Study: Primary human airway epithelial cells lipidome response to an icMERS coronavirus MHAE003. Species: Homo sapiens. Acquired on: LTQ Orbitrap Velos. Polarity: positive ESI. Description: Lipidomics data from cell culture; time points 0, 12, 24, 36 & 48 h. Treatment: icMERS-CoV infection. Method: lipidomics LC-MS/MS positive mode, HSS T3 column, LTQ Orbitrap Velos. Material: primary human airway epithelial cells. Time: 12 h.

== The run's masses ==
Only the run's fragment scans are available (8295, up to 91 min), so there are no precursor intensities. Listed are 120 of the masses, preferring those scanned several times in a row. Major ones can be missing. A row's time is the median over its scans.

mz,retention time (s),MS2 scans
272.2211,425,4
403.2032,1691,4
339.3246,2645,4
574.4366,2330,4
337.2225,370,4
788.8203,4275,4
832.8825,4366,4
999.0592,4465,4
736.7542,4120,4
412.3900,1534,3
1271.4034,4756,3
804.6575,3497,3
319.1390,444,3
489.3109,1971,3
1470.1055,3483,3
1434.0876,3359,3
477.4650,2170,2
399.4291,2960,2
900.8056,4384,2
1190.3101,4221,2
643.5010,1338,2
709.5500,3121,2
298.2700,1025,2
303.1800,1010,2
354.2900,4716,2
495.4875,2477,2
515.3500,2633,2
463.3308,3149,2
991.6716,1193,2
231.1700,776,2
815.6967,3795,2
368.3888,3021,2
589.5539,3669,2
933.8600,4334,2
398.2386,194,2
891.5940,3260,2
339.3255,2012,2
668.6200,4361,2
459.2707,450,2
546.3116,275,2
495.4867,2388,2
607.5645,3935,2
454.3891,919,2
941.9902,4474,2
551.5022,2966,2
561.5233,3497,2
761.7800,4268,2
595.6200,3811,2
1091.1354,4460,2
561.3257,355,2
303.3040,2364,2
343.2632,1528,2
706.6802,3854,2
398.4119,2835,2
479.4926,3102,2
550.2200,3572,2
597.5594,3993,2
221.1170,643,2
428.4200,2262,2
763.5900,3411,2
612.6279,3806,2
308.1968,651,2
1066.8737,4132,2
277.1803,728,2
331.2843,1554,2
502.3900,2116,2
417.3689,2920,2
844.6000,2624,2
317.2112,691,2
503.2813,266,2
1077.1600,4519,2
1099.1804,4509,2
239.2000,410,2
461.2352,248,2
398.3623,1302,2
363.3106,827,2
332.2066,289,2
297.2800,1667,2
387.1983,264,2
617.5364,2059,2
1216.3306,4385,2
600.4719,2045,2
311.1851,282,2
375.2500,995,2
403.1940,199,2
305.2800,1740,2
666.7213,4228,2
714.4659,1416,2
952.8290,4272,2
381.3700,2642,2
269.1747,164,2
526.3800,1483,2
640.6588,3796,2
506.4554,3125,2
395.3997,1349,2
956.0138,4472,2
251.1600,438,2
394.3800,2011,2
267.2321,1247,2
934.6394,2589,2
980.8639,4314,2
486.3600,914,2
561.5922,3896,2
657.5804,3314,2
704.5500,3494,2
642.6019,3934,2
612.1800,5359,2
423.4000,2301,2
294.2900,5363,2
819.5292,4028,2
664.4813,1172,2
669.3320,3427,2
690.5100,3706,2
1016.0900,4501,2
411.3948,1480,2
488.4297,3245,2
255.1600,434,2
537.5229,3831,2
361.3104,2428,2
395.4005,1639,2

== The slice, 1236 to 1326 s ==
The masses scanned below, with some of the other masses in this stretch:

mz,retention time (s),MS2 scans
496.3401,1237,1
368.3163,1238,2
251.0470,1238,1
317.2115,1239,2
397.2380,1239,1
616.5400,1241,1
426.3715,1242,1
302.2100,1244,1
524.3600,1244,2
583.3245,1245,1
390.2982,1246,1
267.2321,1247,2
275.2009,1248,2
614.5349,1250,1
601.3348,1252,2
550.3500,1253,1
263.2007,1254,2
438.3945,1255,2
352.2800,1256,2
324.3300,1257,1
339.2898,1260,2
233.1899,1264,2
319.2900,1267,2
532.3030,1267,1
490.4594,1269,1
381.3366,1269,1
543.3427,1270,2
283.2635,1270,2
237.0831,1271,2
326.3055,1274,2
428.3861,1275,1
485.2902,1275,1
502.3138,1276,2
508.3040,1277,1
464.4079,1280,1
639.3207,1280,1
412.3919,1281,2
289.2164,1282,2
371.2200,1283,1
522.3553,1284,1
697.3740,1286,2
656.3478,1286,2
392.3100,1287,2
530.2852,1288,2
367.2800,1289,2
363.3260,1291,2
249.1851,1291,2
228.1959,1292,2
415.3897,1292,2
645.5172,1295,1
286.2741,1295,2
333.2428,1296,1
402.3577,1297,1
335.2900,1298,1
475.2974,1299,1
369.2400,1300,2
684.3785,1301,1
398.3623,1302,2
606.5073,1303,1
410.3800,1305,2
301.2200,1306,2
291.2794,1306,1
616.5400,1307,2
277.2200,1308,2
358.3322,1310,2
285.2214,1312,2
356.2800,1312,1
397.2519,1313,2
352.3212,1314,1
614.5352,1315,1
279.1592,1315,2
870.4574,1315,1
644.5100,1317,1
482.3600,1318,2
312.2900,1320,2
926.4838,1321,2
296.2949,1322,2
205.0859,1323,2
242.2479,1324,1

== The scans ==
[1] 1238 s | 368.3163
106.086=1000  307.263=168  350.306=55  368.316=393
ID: Tentatively the lipid FA 18:2 amide of diethanolamine (C22H41NO3, [M+H]+). (p = 0.55).
Peak formulas, by exact mass:
368.316 C22H42NO3+ (precursor)
350.306 C22H40NO2+
307.263 C20H35O2+
106.086 C4H12NO2+

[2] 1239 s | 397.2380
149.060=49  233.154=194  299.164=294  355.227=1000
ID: Precursor loses C2H2O to 355.227. Candidate ion formulas, none certain: C25H33O4+ 0.41.

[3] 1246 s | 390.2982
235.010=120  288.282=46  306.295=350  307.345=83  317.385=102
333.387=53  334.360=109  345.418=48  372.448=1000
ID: The ion is C22H41NNaO3+. This ion alone may not settle the call.

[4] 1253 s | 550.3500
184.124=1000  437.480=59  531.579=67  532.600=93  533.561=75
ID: Tentatively the lipid PC 19:1 (C27H52NO8P, [M+H]+). This scan alone may not settle the call. (p = 0.58)

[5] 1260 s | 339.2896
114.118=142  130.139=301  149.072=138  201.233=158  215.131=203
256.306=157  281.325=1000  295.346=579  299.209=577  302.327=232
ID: The ion is C21H39O3+. This scan alone may not settle the call. Some main peaks are unassigned, so the spectrum may be mixed.

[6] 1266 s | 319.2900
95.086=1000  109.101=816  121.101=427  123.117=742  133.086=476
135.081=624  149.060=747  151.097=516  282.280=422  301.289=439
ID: Small ions: 109.101 C8H13+, 95.086 C7H11+.

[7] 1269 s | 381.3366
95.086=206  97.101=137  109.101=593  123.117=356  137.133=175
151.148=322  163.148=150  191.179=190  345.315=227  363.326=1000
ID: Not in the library, but it fragments like FA 22:1 offset by +42.0106 = +C2H2O. So [M+H]+ of C24H44O3. The scaffold is a hypothesis.
Peak formulas, by exact mass:
363.326 C24H43O2+
345.315 C24H41O+
191.179 C14H23+
163.148 C12H19+
151.148 C11H19+
137.133 C10H17+
123.117 C9H15+
109.101 C8H13+
97.101 C7H13+
95.086 C7H11+

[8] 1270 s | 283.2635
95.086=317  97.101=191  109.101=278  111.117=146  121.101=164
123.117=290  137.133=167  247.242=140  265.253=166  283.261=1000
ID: C18H34O2, [M+H]+: FA 18:1 or an isomer (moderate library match). The chain is known only by its carbons and double bonds.
Peak formulas, by exact mass:
283.261 C18H35O2+ (precursor)
265.253 C18H33O+
247.242 C18H31+
137.133 C10H17+
123.117 C9H15+
121.101 C9H13+
111.117 C8H15+
109.101 C8H13+
97.101 C7H13+
95.086 C7H11+

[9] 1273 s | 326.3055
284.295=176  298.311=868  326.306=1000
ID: The ion is C20H40NO2+. (p = 1.00).
Peak formulas, by exact mass:
326.306 C20H40NO2+ (precursor)
298.311 C19H40NO+
284.295 C18H38NO+

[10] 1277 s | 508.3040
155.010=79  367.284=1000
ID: The ion is C24H47NO8P+. (p = 1.00). Class: Glycerophospholipids.
Peak formulas, by exact mass:
367.284 C22H39O4+
155.010 C3H8O5P+

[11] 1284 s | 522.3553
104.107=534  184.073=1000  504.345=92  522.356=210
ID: [M+H]+ of LPC 18:1, C26H52NO7P (rule-based lipid annotation).
Peak formulas, by exact mass:
522.356 C26H53NO7P+ (precursor)
504.345 C26H51NO6P+
184.073 C5H15NO4P+
104.107 C5H14NO+

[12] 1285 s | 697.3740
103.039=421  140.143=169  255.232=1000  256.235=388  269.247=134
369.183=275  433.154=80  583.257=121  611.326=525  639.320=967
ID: Small ions: 140.143 C9H18N+, 103.039 C4H7O3+.

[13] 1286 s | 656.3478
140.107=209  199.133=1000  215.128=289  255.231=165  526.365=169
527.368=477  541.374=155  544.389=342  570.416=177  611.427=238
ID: Small ions: 140.107 C8H14NO+.

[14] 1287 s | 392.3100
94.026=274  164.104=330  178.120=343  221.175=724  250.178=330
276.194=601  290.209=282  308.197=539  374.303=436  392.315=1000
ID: No confident match or formula.

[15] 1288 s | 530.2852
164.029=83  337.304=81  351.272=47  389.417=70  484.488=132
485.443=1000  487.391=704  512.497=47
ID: The ion is C24H46NNaO8P+. This scan alone may not settle the call. Some main peaks are unassigned, so the spectrum may be mixed.

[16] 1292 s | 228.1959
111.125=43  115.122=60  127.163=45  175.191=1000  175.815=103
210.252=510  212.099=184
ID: The ion is C13H26NO2+. Some main peaks are unassigned, so the spectrum may be mixed.

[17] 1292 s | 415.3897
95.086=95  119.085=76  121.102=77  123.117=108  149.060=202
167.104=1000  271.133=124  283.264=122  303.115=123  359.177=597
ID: Small ions: 123.117 C9H15+, 121.102 C9H13+, 119.085 C9H11+, 95.086 C7H11+.

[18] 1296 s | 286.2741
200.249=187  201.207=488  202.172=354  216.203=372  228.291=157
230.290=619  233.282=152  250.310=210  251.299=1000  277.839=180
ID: Best ion formula, uncertain: C17H36NO2+. Some main peaks are unassigned, so the spectrum may be mixed.

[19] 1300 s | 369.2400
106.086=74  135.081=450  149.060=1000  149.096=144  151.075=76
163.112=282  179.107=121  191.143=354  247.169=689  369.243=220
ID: C24H33O3+; most likely C24H32O3 as [M+H]+. No structure assigned. (p = 0.90).
Peak formulas, by exact mass:
369.243 C24H33O3+ (precursor)
247.169 C16H23O2+
191.143 C13H19O+
179.107 C11H15O2+
163.112 C11H15O+
151.075 C9H11O2+
149.096 C10H13O+
149.060 C9H9O2+
135.081 C9H11O+

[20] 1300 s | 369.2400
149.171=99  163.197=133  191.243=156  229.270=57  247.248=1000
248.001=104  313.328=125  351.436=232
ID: The ion is C24H33O3+. This scan alone may not settle the call. Some main peaks are unassigned, so the spectrum may be mixed.

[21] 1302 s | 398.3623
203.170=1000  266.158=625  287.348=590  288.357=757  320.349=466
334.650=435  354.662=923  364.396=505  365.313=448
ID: Best ion formula, uncertain: C24H48NO3+. This scan alone may not settle the call. Some main peaks are unassigned, so the spectrum may be mixed.

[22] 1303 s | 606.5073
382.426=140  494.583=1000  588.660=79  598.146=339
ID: Reads as inorganic or metal-containing ion. (p = 0.65)

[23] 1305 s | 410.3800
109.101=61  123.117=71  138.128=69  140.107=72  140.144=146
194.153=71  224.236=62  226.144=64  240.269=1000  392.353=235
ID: Small ions: 140.144 C9H18N+, 138.128 C9H16N+, 123.117 C9H15+, 109.101 C8H13+. Candidate ion formulas, none certain: C29H48N+ 0.21.

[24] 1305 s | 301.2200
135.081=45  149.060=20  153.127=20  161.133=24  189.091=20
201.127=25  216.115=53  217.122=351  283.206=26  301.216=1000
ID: Unknown.

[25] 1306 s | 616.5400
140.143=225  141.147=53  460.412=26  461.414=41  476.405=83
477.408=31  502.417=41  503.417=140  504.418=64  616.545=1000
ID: Reads as inorganic or metal-containing ion. This scan alone may not settle the call. (p = 0.78)

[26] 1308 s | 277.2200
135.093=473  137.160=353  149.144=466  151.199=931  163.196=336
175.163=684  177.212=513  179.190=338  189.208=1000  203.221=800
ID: Precursor loses C2H2O3 to 203.221.

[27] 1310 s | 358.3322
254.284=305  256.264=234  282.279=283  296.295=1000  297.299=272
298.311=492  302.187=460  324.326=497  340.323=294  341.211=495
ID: Best ion formula, uncertain: C21H44NO3+. (p = 0.62).
Peak formulas, by exact mass:
340.323 C21H42NO2+
298.311 C19H40NO+
296.295 C19H38NO+
282.279 C18H36NO+
256.264 C16H34NO+
254.284 C17H36N+

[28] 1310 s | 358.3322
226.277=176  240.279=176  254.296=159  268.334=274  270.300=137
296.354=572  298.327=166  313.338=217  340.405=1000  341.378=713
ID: Best ion formula, uncertain: C21H44NO3+. This scan alone may not settle the call. Some main peaks are unassigned, so the spectrum may be mixed.

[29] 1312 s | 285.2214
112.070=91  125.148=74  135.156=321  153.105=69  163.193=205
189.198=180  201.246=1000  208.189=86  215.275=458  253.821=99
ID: The ion is C20H29O+. This scan alone may not settle the call. Some main peaks are unassigned, so the spectrum may be mixed.

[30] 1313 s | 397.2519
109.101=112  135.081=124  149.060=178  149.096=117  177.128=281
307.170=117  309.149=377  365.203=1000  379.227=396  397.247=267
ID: Small ions: 109.101 C8H13+.

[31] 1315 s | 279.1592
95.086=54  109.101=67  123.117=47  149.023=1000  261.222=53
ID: C16H23O4+; most likely C16H22O4 as [M+H]+. No structure assigned. (p = 0.95).
Peak formulas, by exact mass:
149.023 C8H5O3+
123.117 C9H15+
109.101 C8H13+
95.086 C7H11+

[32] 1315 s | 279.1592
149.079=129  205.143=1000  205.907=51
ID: The ion is C16H23O4+. This scan alone may not settle the call.

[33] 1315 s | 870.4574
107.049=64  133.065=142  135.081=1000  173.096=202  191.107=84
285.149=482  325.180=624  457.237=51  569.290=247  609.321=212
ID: C54H64NO9+; most likely C54H60O9 as [M+NH4]+. No structure assigned. (p = 0.82).
Structure candidates for C54H60O9 [M+NH4]+, most likely first:
CC1(C)c2ccc(cc2)OCC(O)COc2ccc(cc2)C(C)(C)c2ccc(cc2)OCC(O)COc2ccc(cc2)C(C)(C)c2ccc(cc2)OCC(O)COc2ccc1cc2: 16%
CC(C)(c1ccc(O)cc1)c1ccc(OCC(O)COc2ccc(C(C)(C)c3ccc(OCC(O)COc4ccc(C(C)(C)c5ccc(OCC6CO6)cc5)cc4)cc3)cc2)cc1 (in silico): 6%
C=C(C)c1ccccc1OCC(O)COc1ccc(C(C)(C)c2ccc(OCC(O)COc3ccc(C(C)(C)c4ccc(OCC(O)COc5ccccc5)cc4)cc3)cc2)cc1 (in silico): 3%
other: 75%
Peak formulas, by exact mass:
609.321 C39H45O6+
569.290 C36H41O6+
457.237 C30H33O4+
325.180 C21H25O3+
285.149 C18H21O3+
191.107 C12H15O2+
173.096 C12H13O+
135.081 C9H11O+
133.065 C9H9O+
107.049 C7H7O+

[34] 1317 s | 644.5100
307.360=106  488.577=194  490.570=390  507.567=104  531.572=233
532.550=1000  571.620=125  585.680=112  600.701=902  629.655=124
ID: Reads as inorganic or metal-containing ion. (p = 0.65)

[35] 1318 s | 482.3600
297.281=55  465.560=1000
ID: The ion is C24H53NO6P+. This scan alone may not settle the call. Some main peaks are unassigned, so the spectrum may be mixed.

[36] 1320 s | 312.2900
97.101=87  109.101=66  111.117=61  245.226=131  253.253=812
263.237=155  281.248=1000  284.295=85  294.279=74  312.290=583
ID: The ion is C19H38NO2+. (p = 0.99).
Peak formulas, by exact mass:
312.290 C19H38NO2+ (precursor)
294.279 C19H36NO+
284.295 C18H38NO+
281.248 C18H33O2+
263.237 C18H31O+
253.253 C17H33O+
245.226 C18H29+
111.117 C8H15+
109.101 C8H13+
97.101 C7H13+

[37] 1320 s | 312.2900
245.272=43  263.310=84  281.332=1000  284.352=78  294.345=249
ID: Best ion formula, uncertain: C19H38NO2+. Some main peaks are unassigned, so the spectrum may be mixed.

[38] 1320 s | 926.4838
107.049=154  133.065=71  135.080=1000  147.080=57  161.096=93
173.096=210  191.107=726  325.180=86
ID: [M+NH4]+ of C57H64O10; best candidate, uncertain: CC(C)(c1ccc(OCC(O)COc2ccc(C(C)(C)c3ccc(OCC4CO4)cc3)cc2)cc1)c1ccc(OCC(O)COc2ccc(C(C)(C)c3ccc(OCC4CO4)cc3)cc2)cc1. (p = 0.65).
Structure candidates for C57H64O10 [M+NH4]+, most likely first:
CC(C)(c1ccc(OCC(O)COc2ccc(C(C)(C)c3ccc(OCC4CO4)cc3)cc2)cc1)c1ccc(OCC(O)COc2ccc(C(C)(C)c3ccc(OCC4CO4)cc3)cc2)cc1: 65%
other: 35%
Peak formulas, by exact mass:
325.180 C21H25O3+
191.107 C12H15O2+
173.096 C12H13O+
161.096 C11H13O+
147.080 C10H11O+
135.080 C9H11O+
133.065 C9H9O+
107.049 C7H7O+

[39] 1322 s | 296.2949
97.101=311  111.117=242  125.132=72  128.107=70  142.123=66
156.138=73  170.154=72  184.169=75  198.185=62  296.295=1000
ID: C19H38NO+; most likely C19H37NO as [M+H]+. No structure assigned. (p = 0.96).
Peak formulas, by exact mass:
296.295 C19H38NO+ (precursor)
198.185 C12H24NO+
184.169 C11H22NO+
170.154 C10H20NO+
156.138 C9H18NO+
142.123 C8H16NO+
128.107 C7H14NO+
125.132 C9H17+
111.117 C8H15+
97.101 C7H13+

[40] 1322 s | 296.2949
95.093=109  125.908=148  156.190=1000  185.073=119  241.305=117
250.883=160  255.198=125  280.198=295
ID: The ion is C19H38NO+. This scan alone may not settle the call. Some main peaks are unassigned, so the spectrum may be mixed.

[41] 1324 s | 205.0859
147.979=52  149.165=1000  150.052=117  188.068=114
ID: The ion is C12H13O3+. This scan alone may not settle the call. Some main peaks are unassigned, so the spectrum may be mixed.

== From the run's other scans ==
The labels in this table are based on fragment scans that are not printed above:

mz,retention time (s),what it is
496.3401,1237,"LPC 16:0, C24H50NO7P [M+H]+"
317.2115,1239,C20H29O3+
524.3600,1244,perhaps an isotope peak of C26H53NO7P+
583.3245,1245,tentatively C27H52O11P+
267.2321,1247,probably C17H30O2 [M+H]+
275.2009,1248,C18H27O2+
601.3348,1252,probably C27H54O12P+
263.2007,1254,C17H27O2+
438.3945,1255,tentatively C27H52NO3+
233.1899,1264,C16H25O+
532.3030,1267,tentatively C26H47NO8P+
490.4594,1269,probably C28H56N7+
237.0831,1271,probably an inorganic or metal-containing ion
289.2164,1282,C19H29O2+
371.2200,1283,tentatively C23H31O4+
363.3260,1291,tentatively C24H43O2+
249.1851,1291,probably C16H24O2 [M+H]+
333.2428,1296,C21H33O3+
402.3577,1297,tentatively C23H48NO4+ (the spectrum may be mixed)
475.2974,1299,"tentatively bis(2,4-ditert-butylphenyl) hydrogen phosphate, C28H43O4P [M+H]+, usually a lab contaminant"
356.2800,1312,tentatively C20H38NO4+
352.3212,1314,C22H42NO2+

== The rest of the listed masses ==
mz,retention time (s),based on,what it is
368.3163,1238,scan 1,"tentatively FA 18:2 amide of diethanolamine, C22H41NO3 [M+H]+, usually a lab contaminant"
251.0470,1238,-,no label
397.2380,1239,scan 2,no label
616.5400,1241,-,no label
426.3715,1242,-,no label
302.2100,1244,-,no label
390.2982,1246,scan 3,probably C22H41NNaO3+
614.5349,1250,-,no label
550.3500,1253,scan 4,"tentatively PC 19:1, C27H52NO8P [M+H]+"
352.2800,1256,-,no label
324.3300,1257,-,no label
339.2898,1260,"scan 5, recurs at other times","probably C21H39O3+ (the spectrum may be mixed) (perhaps background, or a peak's tail)"
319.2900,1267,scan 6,no label
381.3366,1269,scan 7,probably C24H44O3 [M+H]+
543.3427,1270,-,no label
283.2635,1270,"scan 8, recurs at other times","tentatively FA 18:1 or an isomer, C18H34O2 [M+H]+ (perhaps background, or a peak's tail)"
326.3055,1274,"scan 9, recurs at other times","C20H40NO2+ (perhaps background, or a peak's tail)"
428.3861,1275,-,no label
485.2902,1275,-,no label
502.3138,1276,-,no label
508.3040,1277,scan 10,C24H47NO8P+
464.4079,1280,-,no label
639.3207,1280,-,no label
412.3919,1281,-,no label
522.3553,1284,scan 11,"LPC 18:1, C26H52NO7P [M+H]+"
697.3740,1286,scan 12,no label
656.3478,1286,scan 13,no label
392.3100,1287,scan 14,no label
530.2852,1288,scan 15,probably C24H46NNaO8P+ (the spectrum may be mixed)
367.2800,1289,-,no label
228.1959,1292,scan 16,probably C13H26NO2+ (the spectrum may be mixed)
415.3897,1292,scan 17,no label
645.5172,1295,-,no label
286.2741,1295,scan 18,tentatively C17H36NO2+ (the spectrum may be mixed)
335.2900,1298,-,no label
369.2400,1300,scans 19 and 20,probably C24H32O3 [M+H]+
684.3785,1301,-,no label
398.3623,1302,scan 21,tentatively C24H48NO3+ (the spectrum may be mixed)
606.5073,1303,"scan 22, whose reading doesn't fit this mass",no label
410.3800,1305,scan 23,no label
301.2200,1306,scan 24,no label
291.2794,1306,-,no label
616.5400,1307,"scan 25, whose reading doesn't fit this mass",no label
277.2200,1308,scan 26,no label
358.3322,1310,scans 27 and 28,tentatively C21H44NO3+
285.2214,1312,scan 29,probably C20H29O+ (the spectrum may be mixed)
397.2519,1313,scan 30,no label
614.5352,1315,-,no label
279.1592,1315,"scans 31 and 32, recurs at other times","probably C16H22O4 [M+H]+ (perhaps background, or a peak's tail)"
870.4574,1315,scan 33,probably C54H60O9 [M+NH4]+
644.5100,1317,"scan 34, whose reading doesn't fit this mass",no label
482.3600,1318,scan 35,probably C24H53NO6P+ (the spectrum may be mixed)
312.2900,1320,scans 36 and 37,C19H38NO2+
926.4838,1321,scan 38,"tentatively CC(C)(c1ccc(OCC(O)COc2ccc(C(C)(C)c3ccc(OCC4CO4)cc3)cc2)cc1)c1ccc(OCC(O)COc2ccc(C(C)(C)c3ccc(OCC4CO4)cc3)cc2)cc1, C57H64O10 [M+NH4]+, usually a lab contaminant"
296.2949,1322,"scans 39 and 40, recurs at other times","probably C19H37NO [M+H]+ (perhaps background, or a peak's tail)"
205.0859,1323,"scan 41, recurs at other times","probably C12H13O3+ (the spectrum may be mixed) (perhaps background, or a peak's tail)"
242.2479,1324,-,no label